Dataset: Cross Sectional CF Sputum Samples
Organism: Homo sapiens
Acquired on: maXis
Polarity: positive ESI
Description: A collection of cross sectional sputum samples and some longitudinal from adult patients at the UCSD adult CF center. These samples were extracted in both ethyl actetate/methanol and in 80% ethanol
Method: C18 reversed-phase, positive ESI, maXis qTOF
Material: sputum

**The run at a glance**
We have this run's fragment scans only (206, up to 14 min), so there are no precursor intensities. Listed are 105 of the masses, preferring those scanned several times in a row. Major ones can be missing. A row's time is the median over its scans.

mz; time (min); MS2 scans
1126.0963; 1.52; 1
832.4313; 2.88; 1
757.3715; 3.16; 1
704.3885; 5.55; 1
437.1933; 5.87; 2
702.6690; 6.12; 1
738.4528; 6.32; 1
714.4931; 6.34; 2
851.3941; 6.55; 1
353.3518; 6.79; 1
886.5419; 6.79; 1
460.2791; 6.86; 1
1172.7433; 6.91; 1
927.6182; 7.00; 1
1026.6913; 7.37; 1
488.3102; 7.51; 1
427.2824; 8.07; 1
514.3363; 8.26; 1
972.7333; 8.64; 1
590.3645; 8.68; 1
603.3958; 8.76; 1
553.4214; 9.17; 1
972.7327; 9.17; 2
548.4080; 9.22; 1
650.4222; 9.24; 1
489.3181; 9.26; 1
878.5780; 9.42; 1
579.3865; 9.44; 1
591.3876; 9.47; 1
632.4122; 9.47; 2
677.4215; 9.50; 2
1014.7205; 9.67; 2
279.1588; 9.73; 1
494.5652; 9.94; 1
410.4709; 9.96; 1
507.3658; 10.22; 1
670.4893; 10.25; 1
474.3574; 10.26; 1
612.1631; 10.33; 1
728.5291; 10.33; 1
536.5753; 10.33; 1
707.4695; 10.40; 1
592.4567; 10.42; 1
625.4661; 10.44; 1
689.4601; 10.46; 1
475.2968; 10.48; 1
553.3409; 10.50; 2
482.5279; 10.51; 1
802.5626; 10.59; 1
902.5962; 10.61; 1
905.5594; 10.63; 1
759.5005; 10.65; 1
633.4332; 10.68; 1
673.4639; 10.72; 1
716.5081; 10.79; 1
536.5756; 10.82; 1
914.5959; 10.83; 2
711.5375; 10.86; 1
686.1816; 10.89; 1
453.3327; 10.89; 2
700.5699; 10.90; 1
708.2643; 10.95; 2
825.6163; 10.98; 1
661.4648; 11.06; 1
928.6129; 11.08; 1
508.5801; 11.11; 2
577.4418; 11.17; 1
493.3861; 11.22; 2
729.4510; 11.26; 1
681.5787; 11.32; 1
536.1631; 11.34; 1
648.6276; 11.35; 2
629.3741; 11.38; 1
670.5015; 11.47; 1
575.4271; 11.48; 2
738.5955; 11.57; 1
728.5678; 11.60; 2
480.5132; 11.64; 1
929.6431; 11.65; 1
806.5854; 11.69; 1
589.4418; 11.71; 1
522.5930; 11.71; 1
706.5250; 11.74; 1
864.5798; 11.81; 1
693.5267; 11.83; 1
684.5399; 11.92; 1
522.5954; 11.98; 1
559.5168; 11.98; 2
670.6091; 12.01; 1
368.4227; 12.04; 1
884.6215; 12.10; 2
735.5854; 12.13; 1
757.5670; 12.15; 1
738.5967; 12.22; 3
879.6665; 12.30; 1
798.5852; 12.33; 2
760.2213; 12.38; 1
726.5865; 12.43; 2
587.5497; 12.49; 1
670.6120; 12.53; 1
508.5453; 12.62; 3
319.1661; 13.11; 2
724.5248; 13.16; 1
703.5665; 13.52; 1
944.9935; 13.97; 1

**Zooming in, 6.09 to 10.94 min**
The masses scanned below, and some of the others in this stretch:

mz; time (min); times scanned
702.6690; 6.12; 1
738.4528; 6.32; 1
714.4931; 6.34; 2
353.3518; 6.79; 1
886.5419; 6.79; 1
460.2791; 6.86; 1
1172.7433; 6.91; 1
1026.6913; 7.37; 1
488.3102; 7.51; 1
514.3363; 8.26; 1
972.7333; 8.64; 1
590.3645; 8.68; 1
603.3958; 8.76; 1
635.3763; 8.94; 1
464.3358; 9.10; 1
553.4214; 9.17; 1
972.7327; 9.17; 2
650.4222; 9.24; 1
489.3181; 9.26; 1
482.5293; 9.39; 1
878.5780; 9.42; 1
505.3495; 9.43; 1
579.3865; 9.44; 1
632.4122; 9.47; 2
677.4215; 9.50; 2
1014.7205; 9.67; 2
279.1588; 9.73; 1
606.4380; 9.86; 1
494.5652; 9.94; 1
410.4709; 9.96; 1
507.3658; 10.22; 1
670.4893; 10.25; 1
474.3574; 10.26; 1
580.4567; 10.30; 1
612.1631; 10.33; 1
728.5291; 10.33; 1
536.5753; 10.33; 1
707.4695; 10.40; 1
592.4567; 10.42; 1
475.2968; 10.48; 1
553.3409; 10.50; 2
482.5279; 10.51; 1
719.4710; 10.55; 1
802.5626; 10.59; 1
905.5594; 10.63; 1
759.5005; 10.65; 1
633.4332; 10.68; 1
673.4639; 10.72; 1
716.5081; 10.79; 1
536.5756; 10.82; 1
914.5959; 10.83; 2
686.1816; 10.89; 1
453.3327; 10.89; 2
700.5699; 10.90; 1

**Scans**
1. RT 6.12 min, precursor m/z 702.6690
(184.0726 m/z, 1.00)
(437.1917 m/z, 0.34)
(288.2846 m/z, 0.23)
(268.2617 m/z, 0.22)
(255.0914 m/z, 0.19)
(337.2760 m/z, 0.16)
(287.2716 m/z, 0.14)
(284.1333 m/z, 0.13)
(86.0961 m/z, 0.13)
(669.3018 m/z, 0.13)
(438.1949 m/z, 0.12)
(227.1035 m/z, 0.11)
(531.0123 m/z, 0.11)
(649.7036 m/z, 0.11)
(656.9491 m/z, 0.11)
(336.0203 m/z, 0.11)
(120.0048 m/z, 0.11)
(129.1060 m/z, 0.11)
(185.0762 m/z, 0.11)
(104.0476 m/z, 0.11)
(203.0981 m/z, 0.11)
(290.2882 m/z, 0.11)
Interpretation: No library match. No formula scored well. Small ions: 86.0961 C5H12N+.

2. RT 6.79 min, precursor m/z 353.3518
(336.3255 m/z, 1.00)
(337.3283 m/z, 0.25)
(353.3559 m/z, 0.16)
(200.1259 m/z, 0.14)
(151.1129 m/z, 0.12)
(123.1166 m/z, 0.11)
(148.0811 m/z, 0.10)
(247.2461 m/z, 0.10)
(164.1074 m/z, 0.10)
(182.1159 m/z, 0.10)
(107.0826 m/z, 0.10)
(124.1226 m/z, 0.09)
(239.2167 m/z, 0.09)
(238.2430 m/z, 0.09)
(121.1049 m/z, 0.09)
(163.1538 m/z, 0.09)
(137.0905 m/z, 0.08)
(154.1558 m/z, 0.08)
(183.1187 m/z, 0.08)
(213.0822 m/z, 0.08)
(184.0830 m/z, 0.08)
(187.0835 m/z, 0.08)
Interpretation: C22H45N2O+; most likely C22H44N2O as [M+H]+. No structure assigned. (p = 0.98). Class: Fatty Acyls.
Fragment ions: 123.1166 C9H15+; 336.3255 C22H42NO+; 353.3559 precursor

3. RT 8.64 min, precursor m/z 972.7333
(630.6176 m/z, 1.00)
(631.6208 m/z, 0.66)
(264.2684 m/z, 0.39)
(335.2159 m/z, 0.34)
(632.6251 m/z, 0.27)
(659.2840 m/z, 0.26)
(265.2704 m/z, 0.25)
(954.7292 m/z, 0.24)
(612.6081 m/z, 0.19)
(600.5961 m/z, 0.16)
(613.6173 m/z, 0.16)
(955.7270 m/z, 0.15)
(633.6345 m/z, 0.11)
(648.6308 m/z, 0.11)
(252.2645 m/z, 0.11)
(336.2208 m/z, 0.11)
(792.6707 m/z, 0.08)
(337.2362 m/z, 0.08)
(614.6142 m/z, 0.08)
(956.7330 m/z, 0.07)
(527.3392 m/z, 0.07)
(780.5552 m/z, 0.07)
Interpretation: C54H102NO13+; most likely C54H101NO13 as [M+H]+. No structure assigned. (p = 0.93). Class: Sphingolipids.
Fragment ions: 264.2684 C18H34N+; 337.2362 C20H33O4+; 600.5961 C37H78NO4+; 612.6081 C42H78NO+; 613.6173 C42H79NO+•; 630.6176 C42H80NO2+; 648.6308 C42H82NO3+; 792.6707 C48H90NO7+; 954.7292 C54H100NO12+; 955.7270 C54H101NO12+•

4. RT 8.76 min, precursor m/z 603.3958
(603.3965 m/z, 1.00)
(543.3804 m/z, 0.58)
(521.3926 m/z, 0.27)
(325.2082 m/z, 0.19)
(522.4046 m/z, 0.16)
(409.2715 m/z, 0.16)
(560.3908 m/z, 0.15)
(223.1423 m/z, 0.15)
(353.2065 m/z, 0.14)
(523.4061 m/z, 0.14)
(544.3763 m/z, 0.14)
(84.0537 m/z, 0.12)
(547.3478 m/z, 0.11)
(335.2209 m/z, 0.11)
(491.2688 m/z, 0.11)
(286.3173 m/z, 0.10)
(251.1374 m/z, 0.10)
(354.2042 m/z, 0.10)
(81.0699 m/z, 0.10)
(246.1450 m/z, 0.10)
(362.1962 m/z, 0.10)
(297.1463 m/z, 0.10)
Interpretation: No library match. No formula scored well. Precursor loses HNCO to 560.3908. Small ions: 81.0699 C6H9+.

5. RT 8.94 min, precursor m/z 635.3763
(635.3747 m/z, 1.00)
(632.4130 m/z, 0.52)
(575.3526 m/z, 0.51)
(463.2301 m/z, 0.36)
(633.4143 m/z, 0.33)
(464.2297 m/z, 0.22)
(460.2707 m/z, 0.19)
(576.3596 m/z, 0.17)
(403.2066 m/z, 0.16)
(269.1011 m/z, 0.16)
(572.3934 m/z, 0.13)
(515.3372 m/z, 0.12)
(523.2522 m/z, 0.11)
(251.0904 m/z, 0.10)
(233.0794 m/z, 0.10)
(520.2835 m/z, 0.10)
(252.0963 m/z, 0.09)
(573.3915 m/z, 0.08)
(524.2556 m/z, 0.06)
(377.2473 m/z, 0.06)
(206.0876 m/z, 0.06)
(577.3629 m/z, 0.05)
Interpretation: C33H56NaO10+; most likely C33H56O10 as [M+Na]+. No structure assigned. (p = 0.79).
Fragment ions: 403.2066 C21H32NaO6+; 463.2301 C23H36NaO8+; 523.2522 C25H40NaO10+; 524.2556 C25H41NaO10+•; 575.3526 C31H52NaO8+; 576.3596 C31H53NaO8+•; 635.3747 precursor

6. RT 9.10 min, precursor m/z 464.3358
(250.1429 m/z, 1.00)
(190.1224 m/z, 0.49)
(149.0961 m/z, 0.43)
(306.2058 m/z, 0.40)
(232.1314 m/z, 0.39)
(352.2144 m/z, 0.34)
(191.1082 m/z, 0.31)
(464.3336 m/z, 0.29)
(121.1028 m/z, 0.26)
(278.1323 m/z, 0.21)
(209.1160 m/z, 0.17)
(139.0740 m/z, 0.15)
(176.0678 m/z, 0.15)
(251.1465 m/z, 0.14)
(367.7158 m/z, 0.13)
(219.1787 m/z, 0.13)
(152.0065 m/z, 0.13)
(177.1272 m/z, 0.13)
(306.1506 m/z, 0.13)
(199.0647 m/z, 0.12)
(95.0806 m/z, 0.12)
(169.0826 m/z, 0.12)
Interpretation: Tentative composition C27H46NO5+.

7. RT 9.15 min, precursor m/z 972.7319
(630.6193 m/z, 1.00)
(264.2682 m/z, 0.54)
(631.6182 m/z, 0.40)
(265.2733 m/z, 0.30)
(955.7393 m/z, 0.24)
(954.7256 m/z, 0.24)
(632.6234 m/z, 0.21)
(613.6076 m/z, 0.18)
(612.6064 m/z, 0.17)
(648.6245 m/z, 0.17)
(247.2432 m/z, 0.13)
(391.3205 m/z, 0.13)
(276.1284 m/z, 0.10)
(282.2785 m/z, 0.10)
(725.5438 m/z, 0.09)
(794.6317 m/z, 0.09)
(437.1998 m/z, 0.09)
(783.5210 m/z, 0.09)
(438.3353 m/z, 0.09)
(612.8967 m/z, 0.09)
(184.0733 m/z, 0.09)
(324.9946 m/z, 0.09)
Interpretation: C54H102NO13+; most likely C54H101NO13 as [M+H]+. No structure assigned. (p = 0.99). Class: Sphingolipids.
Fragment ions: 247.2432 C18H31+; 264.2682 C18H34N+; 282.2785 C18H36NO+; 391.3205 C25H43O3+; 437.1998 C19H33O11+; 438.3353 C29H44NO2+; 612.6064 C42H78NO+; 630.6193 C42H80NO2+; 648.6245 C42H82NO3+; 794.6317 C43H88NO11+; 954.7256 C54H100NO12+

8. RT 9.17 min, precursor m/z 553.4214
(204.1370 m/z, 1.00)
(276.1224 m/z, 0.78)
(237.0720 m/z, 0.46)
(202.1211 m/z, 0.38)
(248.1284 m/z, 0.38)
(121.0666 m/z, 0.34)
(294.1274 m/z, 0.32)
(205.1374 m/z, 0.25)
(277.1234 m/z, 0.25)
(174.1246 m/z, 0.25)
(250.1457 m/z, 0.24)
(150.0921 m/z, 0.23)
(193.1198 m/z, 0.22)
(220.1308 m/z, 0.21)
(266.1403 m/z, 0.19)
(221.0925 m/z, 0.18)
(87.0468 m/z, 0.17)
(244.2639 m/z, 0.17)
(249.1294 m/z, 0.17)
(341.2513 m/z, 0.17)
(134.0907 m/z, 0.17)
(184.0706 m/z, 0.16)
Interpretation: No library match. No formula scored well. Small ions: 150.0921 C9H12NO+.

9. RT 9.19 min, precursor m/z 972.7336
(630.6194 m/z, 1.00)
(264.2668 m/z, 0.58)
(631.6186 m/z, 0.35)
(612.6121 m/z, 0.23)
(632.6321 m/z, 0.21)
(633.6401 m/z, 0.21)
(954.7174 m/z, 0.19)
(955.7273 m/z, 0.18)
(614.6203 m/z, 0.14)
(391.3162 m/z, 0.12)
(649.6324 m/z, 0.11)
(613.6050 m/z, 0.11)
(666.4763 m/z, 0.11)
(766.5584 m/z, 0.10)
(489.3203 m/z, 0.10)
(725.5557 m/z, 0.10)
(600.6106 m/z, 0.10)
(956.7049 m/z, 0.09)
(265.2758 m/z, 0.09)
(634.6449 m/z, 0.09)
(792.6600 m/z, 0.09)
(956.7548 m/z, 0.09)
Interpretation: C54H102NO13+; most likely C54H101NO13 as [M+H]+. No structure assigned. (p = 0.99). Class: Sphingolipids.
Fragment ions: 264.2668 C18H34N+; 489.3203 C29H45O6+; 600.6106 C41H78NO+; 614.6203 C42H80NO+; 630.6194 C42H80NO2+; 632.6321 C42H82NO2+; 666.4763 C34H68NO11+; 725.5557 C42H77O9+; 766.5584 C44H78O10+•; 792.6600 C44H90NO10+; 954.7174 C54H100NO12+; 955.7273 C54H101NO12+•; 956.7049 C53H98NO13+

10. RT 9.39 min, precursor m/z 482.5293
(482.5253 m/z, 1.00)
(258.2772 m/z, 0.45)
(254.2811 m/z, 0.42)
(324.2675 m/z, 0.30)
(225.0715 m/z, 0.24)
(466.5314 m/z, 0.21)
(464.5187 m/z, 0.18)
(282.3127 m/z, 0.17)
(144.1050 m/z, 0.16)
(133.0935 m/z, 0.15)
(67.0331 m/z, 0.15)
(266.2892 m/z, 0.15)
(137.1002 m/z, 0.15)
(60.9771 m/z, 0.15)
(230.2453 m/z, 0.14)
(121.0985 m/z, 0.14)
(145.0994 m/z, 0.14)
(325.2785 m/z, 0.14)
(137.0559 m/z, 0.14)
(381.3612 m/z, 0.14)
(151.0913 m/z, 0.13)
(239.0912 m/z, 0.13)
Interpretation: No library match. No formula scored well. Precursor loses H2O to 464.5187.

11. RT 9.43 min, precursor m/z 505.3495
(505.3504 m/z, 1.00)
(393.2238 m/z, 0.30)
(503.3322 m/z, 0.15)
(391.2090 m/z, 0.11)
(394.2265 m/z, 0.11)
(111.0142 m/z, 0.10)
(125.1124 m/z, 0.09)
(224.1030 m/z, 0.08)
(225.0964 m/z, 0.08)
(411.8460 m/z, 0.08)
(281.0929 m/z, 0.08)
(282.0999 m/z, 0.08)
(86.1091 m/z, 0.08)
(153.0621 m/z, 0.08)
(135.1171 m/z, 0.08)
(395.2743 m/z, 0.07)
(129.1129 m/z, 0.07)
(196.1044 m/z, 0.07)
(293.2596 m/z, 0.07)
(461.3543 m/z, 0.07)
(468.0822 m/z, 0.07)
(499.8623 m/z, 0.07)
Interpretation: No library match. No formula scored well. Small ions: 135.1171 C10H15+, 129.1129 C5H13N4+.

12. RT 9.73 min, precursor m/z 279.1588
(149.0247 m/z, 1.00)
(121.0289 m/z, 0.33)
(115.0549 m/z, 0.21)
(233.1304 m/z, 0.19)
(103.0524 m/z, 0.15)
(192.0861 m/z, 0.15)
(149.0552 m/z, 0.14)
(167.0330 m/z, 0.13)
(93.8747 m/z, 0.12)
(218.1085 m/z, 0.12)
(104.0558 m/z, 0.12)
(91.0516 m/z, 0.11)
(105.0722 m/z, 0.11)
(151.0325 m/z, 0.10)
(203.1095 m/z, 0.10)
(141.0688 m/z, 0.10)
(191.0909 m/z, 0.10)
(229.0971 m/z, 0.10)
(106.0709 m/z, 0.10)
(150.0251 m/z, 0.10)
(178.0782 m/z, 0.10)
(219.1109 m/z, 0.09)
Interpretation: C16H23O4+; most likely C16H22O4 as [M+H]+. No structure assigned.

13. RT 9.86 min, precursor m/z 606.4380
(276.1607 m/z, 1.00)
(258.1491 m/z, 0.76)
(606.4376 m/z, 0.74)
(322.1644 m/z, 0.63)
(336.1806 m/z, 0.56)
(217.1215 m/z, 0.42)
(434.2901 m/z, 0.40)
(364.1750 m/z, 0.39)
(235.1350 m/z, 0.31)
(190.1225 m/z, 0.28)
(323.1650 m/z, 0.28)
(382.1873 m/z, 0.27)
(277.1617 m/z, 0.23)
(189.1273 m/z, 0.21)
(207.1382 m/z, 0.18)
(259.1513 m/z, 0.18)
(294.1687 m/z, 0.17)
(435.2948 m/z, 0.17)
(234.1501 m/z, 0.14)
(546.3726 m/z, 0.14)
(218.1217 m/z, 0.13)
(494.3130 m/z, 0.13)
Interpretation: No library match. No formula scored well.

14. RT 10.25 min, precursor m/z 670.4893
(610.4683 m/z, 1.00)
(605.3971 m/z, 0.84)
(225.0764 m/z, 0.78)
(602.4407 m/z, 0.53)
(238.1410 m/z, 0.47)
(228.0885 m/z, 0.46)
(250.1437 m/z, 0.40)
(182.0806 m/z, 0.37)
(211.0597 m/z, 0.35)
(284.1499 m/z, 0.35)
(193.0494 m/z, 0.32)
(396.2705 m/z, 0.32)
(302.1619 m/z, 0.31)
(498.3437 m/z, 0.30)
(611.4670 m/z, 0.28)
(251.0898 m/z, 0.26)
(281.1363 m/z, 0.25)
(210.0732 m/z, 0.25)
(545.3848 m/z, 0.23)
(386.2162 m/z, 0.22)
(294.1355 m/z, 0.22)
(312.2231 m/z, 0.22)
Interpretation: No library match. No formula scored well. Precursor loses C2H4O2 to 610.4683.

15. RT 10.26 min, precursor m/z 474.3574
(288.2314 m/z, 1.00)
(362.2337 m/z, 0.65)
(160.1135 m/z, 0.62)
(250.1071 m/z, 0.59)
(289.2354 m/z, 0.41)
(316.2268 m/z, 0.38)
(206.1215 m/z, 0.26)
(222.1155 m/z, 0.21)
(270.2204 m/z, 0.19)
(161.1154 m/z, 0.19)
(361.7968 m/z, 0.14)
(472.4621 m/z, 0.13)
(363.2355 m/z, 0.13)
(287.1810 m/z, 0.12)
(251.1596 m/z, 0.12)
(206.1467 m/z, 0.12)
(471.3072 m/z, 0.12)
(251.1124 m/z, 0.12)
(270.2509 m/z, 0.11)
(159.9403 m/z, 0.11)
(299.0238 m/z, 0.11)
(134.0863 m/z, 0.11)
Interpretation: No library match. No formula scored well.

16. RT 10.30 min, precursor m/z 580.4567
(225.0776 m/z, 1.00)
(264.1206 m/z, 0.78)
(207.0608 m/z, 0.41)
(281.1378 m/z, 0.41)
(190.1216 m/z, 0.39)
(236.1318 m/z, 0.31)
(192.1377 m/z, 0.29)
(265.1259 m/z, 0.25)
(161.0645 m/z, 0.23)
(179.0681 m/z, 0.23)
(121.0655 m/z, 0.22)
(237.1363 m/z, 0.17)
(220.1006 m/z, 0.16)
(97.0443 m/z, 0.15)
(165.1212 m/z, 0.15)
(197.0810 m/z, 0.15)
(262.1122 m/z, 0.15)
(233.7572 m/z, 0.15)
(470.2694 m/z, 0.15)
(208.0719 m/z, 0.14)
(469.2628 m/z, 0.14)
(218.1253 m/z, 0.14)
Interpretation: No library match. No formula scored well. Small ions: 121.0655 C8H9O+.

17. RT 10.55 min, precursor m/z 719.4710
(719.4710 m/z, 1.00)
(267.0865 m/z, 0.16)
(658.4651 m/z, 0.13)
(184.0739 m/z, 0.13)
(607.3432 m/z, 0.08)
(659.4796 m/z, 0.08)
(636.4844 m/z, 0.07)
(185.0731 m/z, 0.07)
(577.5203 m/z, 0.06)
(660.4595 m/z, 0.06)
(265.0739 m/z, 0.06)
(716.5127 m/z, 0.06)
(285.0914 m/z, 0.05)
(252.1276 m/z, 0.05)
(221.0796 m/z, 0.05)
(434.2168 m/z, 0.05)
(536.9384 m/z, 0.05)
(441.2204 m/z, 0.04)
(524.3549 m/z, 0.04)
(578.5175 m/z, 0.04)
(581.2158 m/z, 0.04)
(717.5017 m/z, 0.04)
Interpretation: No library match. No formula scored well.

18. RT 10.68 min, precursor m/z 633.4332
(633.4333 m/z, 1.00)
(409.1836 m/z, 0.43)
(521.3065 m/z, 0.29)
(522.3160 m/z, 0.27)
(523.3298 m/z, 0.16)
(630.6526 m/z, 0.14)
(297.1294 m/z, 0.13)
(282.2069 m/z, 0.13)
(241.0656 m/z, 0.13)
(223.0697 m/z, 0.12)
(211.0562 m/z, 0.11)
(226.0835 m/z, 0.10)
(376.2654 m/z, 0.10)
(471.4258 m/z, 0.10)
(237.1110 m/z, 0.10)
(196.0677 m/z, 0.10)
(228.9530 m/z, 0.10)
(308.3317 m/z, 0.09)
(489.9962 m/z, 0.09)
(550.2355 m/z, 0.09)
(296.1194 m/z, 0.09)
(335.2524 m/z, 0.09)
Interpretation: Tentative composition C35H62NaO8+.

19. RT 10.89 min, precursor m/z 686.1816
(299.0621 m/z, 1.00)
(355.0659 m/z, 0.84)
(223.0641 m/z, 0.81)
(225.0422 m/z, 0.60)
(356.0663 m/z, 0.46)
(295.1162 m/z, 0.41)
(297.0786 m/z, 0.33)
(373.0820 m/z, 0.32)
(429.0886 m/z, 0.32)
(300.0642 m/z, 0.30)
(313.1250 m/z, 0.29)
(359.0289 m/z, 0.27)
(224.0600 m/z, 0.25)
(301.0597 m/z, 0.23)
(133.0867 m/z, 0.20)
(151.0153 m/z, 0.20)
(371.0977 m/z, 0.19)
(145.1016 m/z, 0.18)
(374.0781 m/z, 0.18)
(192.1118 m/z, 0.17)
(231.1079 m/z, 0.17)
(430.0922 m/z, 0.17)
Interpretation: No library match. No formula scored well. Small ions: 145.1016 C11H13+, 133.0867 C6H13O3+. Possible markers: 133.0867 (polyethylene glycol unit).

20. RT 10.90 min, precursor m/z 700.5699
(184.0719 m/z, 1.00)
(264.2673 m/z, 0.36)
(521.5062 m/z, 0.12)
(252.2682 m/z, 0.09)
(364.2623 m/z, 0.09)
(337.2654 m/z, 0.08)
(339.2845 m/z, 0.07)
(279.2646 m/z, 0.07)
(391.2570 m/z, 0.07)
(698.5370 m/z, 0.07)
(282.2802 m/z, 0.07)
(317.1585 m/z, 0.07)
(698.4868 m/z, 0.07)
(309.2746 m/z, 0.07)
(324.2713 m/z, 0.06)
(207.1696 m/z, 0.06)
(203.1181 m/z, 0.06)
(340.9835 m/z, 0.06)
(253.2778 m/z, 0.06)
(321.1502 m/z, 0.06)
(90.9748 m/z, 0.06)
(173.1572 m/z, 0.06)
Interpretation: Lipid: HexCer 18:1;O2/16:0 (C40H77NO8, [M+H]+). Double-bond positions are not determined.
Fragment ions: 252.2682 C17H34N+; 264.2673 C18H34N+; 282.2802 C18H36NO+; 317.1585 C15H25O7+; 364.2623 C25H34NO+; 521.5062 C38H65+

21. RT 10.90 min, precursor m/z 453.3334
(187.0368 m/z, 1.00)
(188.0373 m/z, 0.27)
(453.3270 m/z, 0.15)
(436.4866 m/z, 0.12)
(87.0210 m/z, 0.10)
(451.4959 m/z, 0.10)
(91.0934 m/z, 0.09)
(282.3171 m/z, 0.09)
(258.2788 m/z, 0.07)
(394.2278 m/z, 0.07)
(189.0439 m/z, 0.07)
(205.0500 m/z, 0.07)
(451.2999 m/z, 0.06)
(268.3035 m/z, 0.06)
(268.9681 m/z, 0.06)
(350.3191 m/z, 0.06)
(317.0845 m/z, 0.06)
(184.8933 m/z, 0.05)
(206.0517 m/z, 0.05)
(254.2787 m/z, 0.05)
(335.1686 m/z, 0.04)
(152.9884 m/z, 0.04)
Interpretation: Tentative composition C30H45O3+. This scan alone may not settle the call. Much of the strong signal is not assigned to this ion.

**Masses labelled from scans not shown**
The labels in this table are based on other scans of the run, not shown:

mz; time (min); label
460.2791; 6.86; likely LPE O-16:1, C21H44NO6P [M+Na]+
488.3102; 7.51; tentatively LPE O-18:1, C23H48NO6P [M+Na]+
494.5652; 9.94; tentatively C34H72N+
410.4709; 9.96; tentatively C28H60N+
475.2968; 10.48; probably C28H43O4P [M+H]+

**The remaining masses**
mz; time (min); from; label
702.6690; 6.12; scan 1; unknown
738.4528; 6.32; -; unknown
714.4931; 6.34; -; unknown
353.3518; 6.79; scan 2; probably C22H44N2O [M+H]+
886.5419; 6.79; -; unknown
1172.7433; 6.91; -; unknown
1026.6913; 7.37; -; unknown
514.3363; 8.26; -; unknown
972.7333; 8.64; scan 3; probably C54H101NO13 [M+H]+
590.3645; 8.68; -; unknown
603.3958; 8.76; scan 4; unknown
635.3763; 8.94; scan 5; probably C33H56O10 [M+Na]+
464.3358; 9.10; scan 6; tentatively C27H46NO5+
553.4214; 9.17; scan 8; unknown
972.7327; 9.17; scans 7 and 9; probably C54H101NO13 [M+H]+
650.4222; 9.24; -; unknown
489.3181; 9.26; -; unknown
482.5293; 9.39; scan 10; unknown
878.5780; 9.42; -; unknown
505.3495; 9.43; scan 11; unknown
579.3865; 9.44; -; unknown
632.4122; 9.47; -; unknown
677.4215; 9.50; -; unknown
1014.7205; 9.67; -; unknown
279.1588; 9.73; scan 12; probably C16H22O4 [M+H]+
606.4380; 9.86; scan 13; unknown
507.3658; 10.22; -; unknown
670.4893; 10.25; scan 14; unknown
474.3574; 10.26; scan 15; unknown
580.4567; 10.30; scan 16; unknown
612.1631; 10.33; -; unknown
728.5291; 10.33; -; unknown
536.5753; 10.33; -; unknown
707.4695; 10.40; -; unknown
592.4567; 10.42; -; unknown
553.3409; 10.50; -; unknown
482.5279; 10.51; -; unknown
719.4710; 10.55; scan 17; unknown
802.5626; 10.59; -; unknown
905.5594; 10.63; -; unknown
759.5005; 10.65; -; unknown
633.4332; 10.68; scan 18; tentatively C35H62NaO8+
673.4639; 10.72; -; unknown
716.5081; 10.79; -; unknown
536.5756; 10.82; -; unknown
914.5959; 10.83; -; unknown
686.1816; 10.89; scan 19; unknown
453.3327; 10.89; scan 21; tentatively C30H45O3+ (the spectrum may be mixed)
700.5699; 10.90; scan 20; HexCer 18:1;O2/16:0, C40H77NO8 [M+H]+